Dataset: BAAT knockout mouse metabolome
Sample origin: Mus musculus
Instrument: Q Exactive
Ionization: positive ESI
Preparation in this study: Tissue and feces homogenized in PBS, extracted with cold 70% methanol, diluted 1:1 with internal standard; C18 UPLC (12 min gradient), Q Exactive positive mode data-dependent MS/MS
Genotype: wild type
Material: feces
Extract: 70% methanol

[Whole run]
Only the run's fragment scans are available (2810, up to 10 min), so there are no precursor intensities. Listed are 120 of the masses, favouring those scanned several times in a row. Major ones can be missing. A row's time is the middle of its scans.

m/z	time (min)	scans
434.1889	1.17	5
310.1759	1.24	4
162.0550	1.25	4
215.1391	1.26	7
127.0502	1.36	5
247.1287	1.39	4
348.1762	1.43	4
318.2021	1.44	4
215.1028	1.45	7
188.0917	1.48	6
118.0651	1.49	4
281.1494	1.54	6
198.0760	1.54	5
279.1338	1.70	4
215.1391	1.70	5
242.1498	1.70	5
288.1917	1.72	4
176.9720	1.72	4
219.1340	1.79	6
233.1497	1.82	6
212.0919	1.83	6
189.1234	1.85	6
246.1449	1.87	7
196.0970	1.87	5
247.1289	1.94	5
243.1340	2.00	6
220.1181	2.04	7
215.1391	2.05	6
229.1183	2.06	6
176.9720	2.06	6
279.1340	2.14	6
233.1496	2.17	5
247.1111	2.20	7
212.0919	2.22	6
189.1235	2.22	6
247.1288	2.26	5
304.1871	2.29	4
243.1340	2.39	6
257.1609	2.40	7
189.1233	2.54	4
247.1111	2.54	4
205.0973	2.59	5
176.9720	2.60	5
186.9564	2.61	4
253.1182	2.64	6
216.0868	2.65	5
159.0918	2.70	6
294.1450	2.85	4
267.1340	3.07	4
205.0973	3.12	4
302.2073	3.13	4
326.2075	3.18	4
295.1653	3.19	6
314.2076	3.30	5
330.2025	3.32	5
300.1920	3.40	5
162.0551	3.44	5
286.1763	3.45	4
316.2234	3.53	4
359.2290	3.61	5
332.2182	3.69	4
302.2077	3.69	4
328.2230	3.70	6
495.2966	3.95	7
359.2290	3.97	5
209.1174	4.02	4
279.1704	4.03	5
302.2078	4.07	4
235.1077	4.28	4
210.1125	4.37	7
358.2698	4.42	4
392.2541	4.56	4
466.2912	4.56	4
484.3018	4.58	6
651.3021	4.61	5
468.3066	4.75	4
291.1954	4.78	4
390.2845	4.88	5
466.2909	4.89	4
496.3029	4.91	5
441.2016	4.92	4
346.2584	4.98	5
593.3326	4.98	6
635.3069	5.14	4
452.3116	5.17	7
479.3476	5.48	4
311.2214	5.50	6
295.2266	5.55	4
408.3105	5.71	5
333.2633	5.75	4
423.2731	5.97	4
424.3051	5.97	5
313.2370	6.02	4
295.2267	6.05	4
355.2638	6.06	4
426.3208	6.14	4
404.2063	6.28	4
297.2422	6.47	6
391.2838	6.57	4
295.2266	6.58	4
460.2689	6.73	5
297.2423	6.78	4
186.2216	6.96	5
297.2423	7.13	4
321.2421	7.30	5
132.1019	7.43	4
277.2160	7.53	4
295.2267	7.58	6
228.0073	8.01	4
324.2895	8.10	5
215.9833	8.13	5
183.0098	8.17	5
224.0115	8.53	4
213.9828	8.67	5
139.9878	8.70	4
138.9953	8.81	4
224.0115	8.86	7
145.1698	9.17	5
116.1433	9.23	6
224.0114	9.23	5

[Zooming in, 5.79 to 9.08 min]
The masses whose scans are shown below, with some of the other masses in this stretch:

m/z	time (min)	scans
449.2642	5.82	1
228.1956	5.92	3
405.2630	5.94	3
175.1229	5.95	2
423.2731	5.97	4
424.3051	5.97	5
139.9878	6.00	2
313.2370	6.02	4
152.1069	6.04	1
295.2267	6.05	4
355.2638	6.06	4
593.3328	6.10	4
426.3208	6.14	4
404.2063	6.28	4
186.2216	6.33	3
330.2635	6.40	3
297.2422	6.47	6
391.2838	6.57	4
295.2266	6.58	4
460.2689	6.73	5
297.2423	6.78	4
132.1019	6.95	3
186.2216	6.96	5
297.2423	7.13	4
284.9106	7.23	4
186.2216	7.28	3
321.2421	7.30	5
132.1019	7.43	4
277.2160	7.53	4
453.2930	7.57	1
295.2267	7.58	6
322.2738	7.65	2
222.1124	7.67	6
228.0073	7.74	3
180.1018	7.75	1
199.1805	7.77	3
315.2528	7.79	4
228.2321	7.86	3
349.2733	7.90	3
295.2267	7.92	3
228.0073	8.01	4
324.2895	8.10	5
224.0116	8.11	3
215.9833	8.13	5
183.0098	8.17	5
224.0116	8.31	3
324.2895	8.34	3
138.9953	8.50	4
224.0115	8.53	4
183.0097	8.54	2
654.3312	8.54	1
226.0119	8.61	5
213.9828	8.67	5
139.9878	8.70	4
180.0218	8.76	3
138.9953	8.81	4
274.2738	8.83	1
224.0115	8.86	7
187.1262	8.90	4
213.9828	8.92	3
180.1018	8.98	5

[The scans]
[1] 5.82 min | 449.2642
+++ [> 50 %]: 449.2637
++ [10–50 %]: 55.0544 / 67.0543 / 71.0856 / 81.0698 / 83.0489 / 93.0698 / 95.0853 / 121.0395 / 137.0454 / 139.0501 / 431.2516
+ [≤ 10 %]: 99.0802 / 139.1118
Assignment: Formula candidates: C24H37N2O6+ 0.79. The first would be C24H36N2O6 as [M+H]+. Under C24H37N2O6+: peaks explained: 139.1118 C9H15O+, 139.0501 C6H7N2O2+, 121.0395 C6H5N2O+, 99.0802 C6H11O+, 95.0853 C7H11+, 93.0698 C7H9+, 83.0489 C5H7O+, 81.0698 C6H9+, 71.0856 C5H11+, 67.0543 C5H7+, 55.0544 C4H7+. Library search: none.

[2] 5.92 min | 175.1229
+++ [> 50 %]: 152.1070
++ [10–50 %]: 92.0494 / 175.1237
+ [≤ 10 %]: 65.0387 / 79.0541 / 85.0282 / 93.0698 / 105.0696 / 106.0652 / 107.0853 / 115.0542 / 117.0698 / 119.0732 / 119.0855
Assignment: Tentative composition C11H15N2+. Much of the strong signal is not assigned to this ion.

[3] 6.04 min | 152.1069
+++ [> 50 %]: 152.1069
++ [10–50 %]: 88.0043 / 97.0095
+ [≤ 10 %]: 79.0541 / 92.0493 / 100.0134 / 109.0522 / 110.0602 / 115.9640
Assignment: Tentative composition C9H14NO+. May be an in-source fragment.

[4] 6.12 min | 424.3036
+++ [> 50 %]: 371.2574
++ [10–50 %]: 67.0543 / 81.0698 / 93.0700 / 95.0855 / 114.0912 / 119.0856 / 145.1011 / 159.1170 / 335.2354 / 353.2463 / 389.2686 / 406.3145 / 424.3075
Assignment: Composition C24H42NO5+; not identified further. (p = 0.95). Likely class: Steroids and steroid derivatives. A better scan would help confirm this.
Annotated peaks:
67.0543 C5H7+
81.0698 C6H9+
93.0700 C7H9+
95.0855 C7H11+
119.0856 C9H11+
145.1011 C11H13+
159.1170 C12H15+
335.2354 C24H31O+
353.2463 C24H33O2+
371.2574 C24H35O3+ loss of 2 H2O + NH3
389.2686 C24H37O4+ loss of H2O + NH3
424.3075 C24H42NO5+ precursor

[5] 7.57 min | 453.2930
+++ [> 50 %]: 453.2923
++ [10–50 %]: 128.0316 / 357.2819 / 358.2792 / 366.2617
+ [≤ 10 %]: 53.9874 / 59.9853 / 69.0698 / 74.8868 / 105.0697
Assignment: Composition C22H42N2NaO6+; not identified further. A better scan would help confirm this.

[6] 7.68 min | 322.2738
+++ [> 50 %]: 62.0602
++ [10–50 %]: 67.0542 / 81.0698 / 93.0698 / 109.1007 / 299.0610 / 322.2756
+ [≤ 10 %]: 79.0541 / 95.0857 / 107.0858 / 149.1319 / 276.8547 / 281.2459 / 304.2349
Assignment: N-acylethanolamine; NAE 18:3; C20H35NO2; [M+H]+.
Annotated peaks:
62.0602 C2H8NO+
67.0542 C5H7+
79.0541 C6H7+
81.0698 C6H9+
93.0698 C7H9+
95.0857 C7H11+
107.0858 C8H11+
109.1007 C8H13+
149.1319 C11H17+
322.2756 C20H36NO2+ precursor

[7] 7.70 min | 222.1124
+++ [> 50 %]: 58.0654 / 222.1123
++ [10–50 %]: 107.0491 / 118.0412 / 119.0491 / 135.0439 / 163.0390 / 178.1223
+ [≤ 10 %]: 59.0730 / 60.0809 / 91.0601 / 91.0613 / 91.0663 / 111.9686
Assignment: Composition C12H16NO3+; not identified further. (p = 1.00).
Annotated peaks:
58.0654 C3H8N+
60.0809 C3H10N+
107.0491 C7H7O+
118.0412 C8H6O+•
119.0491 C8H7O+
135.0439 C8H7O2+ loss of C4H9NO
163.0390 C9H7O3+ loss of C3H9N
178.1223 C11H16NO+ loss of CO2
222.1123 C12H16NO3+ precursor

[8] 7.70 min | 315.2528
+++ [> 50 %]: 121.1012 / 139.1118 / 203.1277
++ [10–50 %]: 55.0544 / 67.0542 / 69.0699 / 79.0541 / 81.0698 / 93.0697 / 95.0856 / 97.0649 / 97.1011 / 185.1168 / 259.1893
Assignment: [M+H]+, C18H34O4, CCCCOC(=O)CCCCCCCCC(=O)OCCCC, Dibutyl sebacate [level 2] A positional isomer or stereoisomer could give the same spectrum.
Annotated peaks:
55.0544 C4H7+
67.0542 C5H7+
69.0699 C5H9+
79.0541 C6H7+
81.0698 C6H9+
93.0697 C7H9+
95.0856 C7H11+
97.0649 C6H9O+
97.1011 C7H13+
121.1012 C9H13+
139.1118 C9H15O+
185.1168 C10H17O3+
203.1277 C10H19O4+
259.1893 C14H27O4+ (*OC(=O)CCCCCCCCC(=O)OCCCC)

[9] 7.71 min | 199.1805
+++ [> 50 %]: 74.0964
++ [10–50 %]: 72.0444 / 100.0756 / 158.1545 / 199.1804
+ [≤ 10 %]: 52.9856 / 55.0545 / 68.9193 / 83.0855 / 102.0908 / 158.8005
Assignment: C11H23N2O+; most likely C11H22N2O as [M+H]+. No structure assigned. (p = 0.95). Likely class: Organic carbonic acids and derivatives.
Structure candidates for C11H22N2O [M+H]+, most likely first:
3-cyclohexyl-1,1-diethylurea, CCN(CC)C(=O)NC1CCCCC1, p=20%
other, p=80%
Annotated peaks:
55.0545 C4H7+
72.0444 C3H6NO+
74.0964 C4H12N+
83.0855 C6H11+
100.0756 C5H10NO+ loss of C6H13N
158.1545 C9H20NO+ loss of C2H3N
199.1804 C11H23N2O+ precursor

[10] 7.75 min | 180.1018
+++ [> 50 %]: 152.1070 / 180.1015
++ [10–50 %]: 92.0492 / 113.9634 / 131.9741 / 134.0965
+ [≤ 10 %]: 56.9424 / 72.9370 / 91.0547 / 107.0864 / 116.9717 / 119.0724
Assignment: C10H13NO2, [M+H]+: fusaric acid or an isomer (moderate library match). CCCCc1ccc(C(=O)O)nc1.
Annotated peaks:
91.0547 C7H7+ loss of C3H7NO2
92.0492 C6H6N+ loss of C4H8O2
107.0864 C8H11+ loss of C2H3NO2
134.0965 C9H12N+ loss of CH2O2
152.1070 C9H14NO+ loss of CO
180.1015 C10H14NO2+ precursor

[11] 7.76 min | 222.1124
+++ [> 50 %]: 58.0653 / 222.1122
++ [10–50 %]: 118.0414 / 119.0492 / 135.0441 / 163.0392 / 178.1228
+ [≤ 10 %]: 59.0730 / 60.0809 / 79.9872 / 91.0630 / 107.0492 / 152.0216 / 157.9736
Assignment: Composition C12H16NO3+; not identified further. (p = 1.00).
Annotated peaks:
58.0653 C3H8N+
60.0809 C3H10N+
107.0492 C7H7O+
118.0414 C8H6O+•
119.0492 C8H7O+
135.0441 C8H7O2+ loss of C4H9NO
163.0392 C9H7O3+ loss of C3H9N
178.1228 C11H16NO+ loss of CO2
222.1122 C12H16NO3+ precursor

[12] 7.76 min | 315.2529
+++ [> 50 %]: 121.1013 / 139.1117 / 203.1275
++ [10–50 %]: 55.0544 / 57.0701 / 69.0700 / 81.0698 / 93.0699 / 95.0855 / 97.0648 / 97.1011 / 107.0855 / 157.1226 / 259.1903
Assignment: Putatively Dibutyl sebacate (C18H34O4, [M+H]+): O=C(CCCCCCCCC(=O)OCCCC)OCCCC.
Annotated peaks:
55.0544 C4H7+
57.0701 C4H9+ (*CCCC)
69.0700 C5H9+
81.0698 C6H9+
93.0699 C7H9+
95.0855 C7H11+
97.0648 C6H9O+
97.1011 C7H13+
107.0855 C8H11+
121.1013 C9H13+
139.1117 C9H15O+
157.1226 C9H17O2+ (*CCCCC(=O)OCCCC)
203.1275 C10H19O4+
259.1903 C14H27O4+ (*OC(=O)CCCCCCCCC(=O)OCCCC)

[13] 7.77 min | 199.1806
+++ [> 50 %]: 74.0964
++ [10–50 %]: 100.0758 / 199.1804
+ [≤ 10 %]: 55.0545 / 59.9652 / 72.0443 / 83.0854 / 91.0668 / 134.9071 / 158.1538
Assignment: C11H23N2O+; most likely C11H22N2O as [M+H]+. No structure assigned. (p = 0.96). Likely class: Organic carbonic acids and derivatives.
Structure candidates for C11H22N2O [M+H]+, most likely first:
3-cyclohexyl-1,1-diethylurea, CCN(CC)C(=O)NC1CCCCC1, p=20%
other, p=80%
Annotated peaks:
55.0545 C4H7+
72.0443 C3H6NO+
74.0964 C4H12N+
83.0854 C6H11+
100.0758 C5H10NO+ loss of C6H13N
158.1538 C9H20NO+ loss of C2H3N
199.1804 C11H23N2O+ precursor

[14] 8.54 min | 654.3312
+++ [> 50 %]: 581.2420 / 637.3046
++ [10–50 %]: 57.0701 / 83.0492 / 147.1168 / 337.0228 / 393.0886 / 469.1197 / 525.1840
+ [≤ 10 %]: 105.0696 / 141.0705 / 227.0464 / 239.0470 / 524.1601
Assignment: Tentative composition C33H54NO8P2+. (p = 0.79).
Annotated peaks:
57.0701 C4H9+
83.0492 C5H7O+
105.0696 C8H9+
141.0705 C11H9+
147.1168 C11H15+
227.0464 C10H12O4P+
239.0470 C11H12O4P+
337.0228 C11H15O8P2+
393.0886 C18H21NO5P2+•
581.2420 C29H43O8P2+ loss of C4H11N
637.3046 C33H51O8P2+ loss of NH3

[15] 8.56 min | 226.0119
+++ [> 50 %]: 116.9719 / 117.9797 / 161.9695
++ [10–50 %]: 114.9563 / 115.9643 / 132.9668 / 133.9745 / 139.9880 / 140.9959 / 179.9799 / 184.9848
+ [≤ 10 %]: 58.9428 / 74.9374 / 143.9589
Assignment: Reads as inorganic or metal-containing ion. (p = 0.80)

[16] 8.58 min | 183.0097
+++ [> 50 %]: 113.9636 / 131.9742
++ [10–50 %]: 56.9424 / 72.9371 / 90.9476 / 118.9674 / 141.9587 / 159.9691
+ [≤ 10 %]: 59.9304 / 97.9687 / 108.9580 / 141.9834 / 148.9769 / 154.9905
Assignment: Reads as inorganic or metal-containing ion. (p = 0.80)

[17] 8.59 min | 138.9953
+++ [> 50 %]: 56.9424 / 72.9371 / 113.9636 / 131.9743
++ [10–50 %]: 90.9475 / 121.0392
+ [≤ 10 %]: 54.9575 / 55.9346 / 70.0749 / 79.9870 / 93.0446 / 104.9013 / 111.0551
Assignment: Reads as inorganic or metal-containing ion. (p = 0.80)

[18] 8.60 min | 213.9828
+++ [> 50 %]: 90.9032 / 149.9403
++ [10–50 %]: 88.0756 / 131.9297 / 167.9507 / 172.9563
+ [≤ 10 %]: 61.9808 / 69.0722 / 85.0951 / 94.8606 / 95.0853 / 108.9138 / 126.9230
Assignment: Reads as inorganic or metal-containing ion. (p = 0.80)

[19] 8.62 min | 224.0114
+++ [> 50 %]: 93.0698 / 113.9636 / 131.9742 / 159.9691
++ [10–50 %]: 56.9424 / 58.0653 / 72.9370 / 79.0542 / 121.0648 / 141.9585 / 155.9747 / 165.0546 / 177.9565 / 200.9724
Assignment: Reads as inorganic or metal-containing ion. (p = 0.80)

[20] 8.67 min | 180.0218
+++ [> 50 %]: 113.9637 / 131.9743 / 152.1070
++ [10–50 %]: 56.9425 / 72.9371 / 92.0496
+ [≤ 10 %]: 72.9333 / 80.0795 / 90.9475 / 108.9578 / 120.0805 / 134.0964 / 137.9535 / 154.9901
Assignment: Reads as inorganic or metal-containing ion. (p = 0.80)

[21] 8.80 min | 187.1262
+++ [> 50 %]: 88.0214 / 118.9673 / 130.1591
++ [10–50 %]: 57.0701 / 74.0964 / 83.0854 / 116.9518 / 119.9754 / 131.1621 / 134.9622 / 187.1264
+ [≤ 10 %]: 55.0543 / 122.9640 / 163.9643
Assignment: Composition C9H19N2S+; not identified further. A better scan would help confirm this.

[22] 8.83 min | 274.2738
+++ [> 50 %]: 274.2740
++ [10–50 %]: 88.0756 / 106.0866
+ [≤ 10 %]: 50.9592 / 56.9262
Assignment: Tentatively Lauryldiethanolamine, CCCCCCCCCCCCN(CCO)CCO or a related isomer (C16H35NO2, [M+H]+). (p = 0.52).
Annotated peaks:
88.0756 C4H10NO+
106.0866 C4H12NO2+
274.2740 C16H36NO2+ precursor

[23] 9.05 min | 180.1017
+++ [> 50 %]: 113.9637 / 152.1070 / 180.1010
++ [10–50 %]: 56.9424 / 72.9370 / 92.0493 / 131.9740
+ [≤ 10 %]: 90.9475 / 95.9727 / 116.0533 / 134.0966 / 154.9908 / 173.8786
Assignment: Tentatively fusaric acid, CCCCc1ccc(C(=O)O)nc1 (C10H13NO2, [M+H]+).

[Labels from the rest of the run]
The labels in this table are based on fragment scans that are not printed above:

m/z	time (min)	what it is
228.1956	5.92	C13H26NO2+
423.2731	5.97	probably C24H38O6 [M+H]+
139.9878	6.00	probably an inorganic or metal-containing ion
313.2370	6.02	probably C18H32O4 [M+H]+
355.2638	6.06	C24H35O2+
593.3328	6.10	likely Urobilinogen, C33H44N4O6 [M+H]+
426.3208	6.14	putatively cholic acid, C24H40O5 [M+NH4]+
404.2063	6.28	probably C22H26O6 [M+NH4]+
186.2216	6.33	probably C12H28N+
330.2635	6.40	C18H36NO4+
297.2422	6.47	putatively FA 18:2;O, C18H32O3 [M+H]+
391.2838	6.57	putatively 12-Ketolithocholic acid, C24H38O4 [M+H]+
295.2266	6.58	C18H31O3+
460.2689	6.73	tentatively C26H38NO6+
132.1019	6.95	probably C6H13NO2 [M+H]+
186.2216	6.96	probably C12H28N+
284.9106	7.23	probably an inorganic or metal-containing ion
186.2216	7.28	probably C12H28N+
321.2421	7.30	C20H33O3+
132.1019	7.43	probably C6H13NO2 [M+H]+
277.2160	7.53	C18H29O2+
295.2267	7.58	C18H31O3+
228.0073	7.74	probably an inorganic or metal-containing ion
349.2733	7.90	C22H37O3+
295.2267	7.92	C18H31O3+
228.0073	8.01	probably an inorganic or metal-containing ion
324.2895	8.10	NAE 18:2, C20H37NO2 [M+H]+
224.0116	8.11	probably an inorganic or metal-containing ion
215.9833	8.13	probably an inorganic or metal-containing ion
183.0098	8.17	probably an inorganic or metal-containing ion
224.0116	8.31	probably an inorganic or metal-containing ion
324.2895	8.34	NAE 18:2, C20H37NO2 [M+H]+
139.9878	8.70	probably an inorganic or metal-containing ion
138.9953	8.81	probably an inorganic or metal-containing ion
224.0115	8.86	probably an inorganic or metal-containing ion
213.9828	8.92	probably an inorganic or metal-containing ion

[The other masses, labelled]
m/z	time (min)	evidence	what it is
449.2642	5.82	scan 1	not assigned
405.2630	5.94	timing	probably [M+H-H2O]+ of the molecule that gives 423.2731 (C24H38O6)
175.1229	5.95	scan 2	tentatively C11H15N2+ (the spectrum may be mixed)
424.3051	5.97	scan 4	probably C24H42NO5+
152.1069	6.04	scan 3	tentatively C9H14NO+
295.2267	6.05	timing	probably [M+H-H2O]+ of the molecule that gives 313.2370 (C18H32O4)
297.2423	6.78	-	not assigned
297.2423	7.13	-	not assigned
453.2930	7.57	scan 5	probably C22H42N2NaO6+
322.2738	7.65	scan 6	NAE 18:3, C20H35NO2 [M+H]+
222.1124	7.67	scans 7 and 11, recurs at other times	C12H16NO3+ (perhaps background, or a peak's tail)
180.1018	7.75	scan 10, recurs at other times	tentatively fusaric acid or an isomer, C10H13NO2 [M+H]+ (perhaps background, or a peak's tail)
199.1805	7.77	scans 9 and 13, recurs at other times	probably C11H22N2O [M+H]+ (perhaps background, or a peak's tail)
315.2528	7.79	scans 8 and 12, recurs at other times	putatively Dibutyl sebacate, C18H34O4 [M+H]+, usually a lab contaminant (perhaps background, or a peak's tail)
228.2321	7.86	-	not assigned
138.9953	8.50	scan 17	probably an inorganic or metal-containing ion
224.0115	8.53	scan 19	probably an inorganic or metal-containing ion
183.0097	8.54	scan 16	probably an inorganic or metal-containing ion
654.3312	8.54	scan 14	tentatively C33H54NO8P2+
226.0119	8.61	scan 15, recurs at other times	probably an inorganic or metal-containing ion (perhaps background, or a peak's tail)
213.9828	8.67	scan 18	probably an inorganic or metal-containing ion
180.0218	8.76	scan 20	probably an inorganic or metal-containing ion
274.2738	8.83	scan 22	tentatively Lauryldiethanolamine or an isomer, C16H35NO2 [M+H]+, usually a lab contaminant
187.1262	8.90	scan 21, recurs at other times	probably C9H19N2S+ (perhaps background, or a peak's tail)
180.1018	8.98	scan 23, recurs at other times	tentatively fusaric acid, C10H13NO2 [M+H]+ (perhaps background, or a peak's tail)

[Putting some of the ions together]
- At 5.97 min, 2 masses probably come from one molecule, C24H38O6: 423.2731 [M+H]+ and 405.2630 [M+H-H2O]+.
- At 6.02 min, 2 masses probably come from one molecule, C18H32O4: 313.2370 [M+H]+ and 295.2267 [M+H-H2O]+.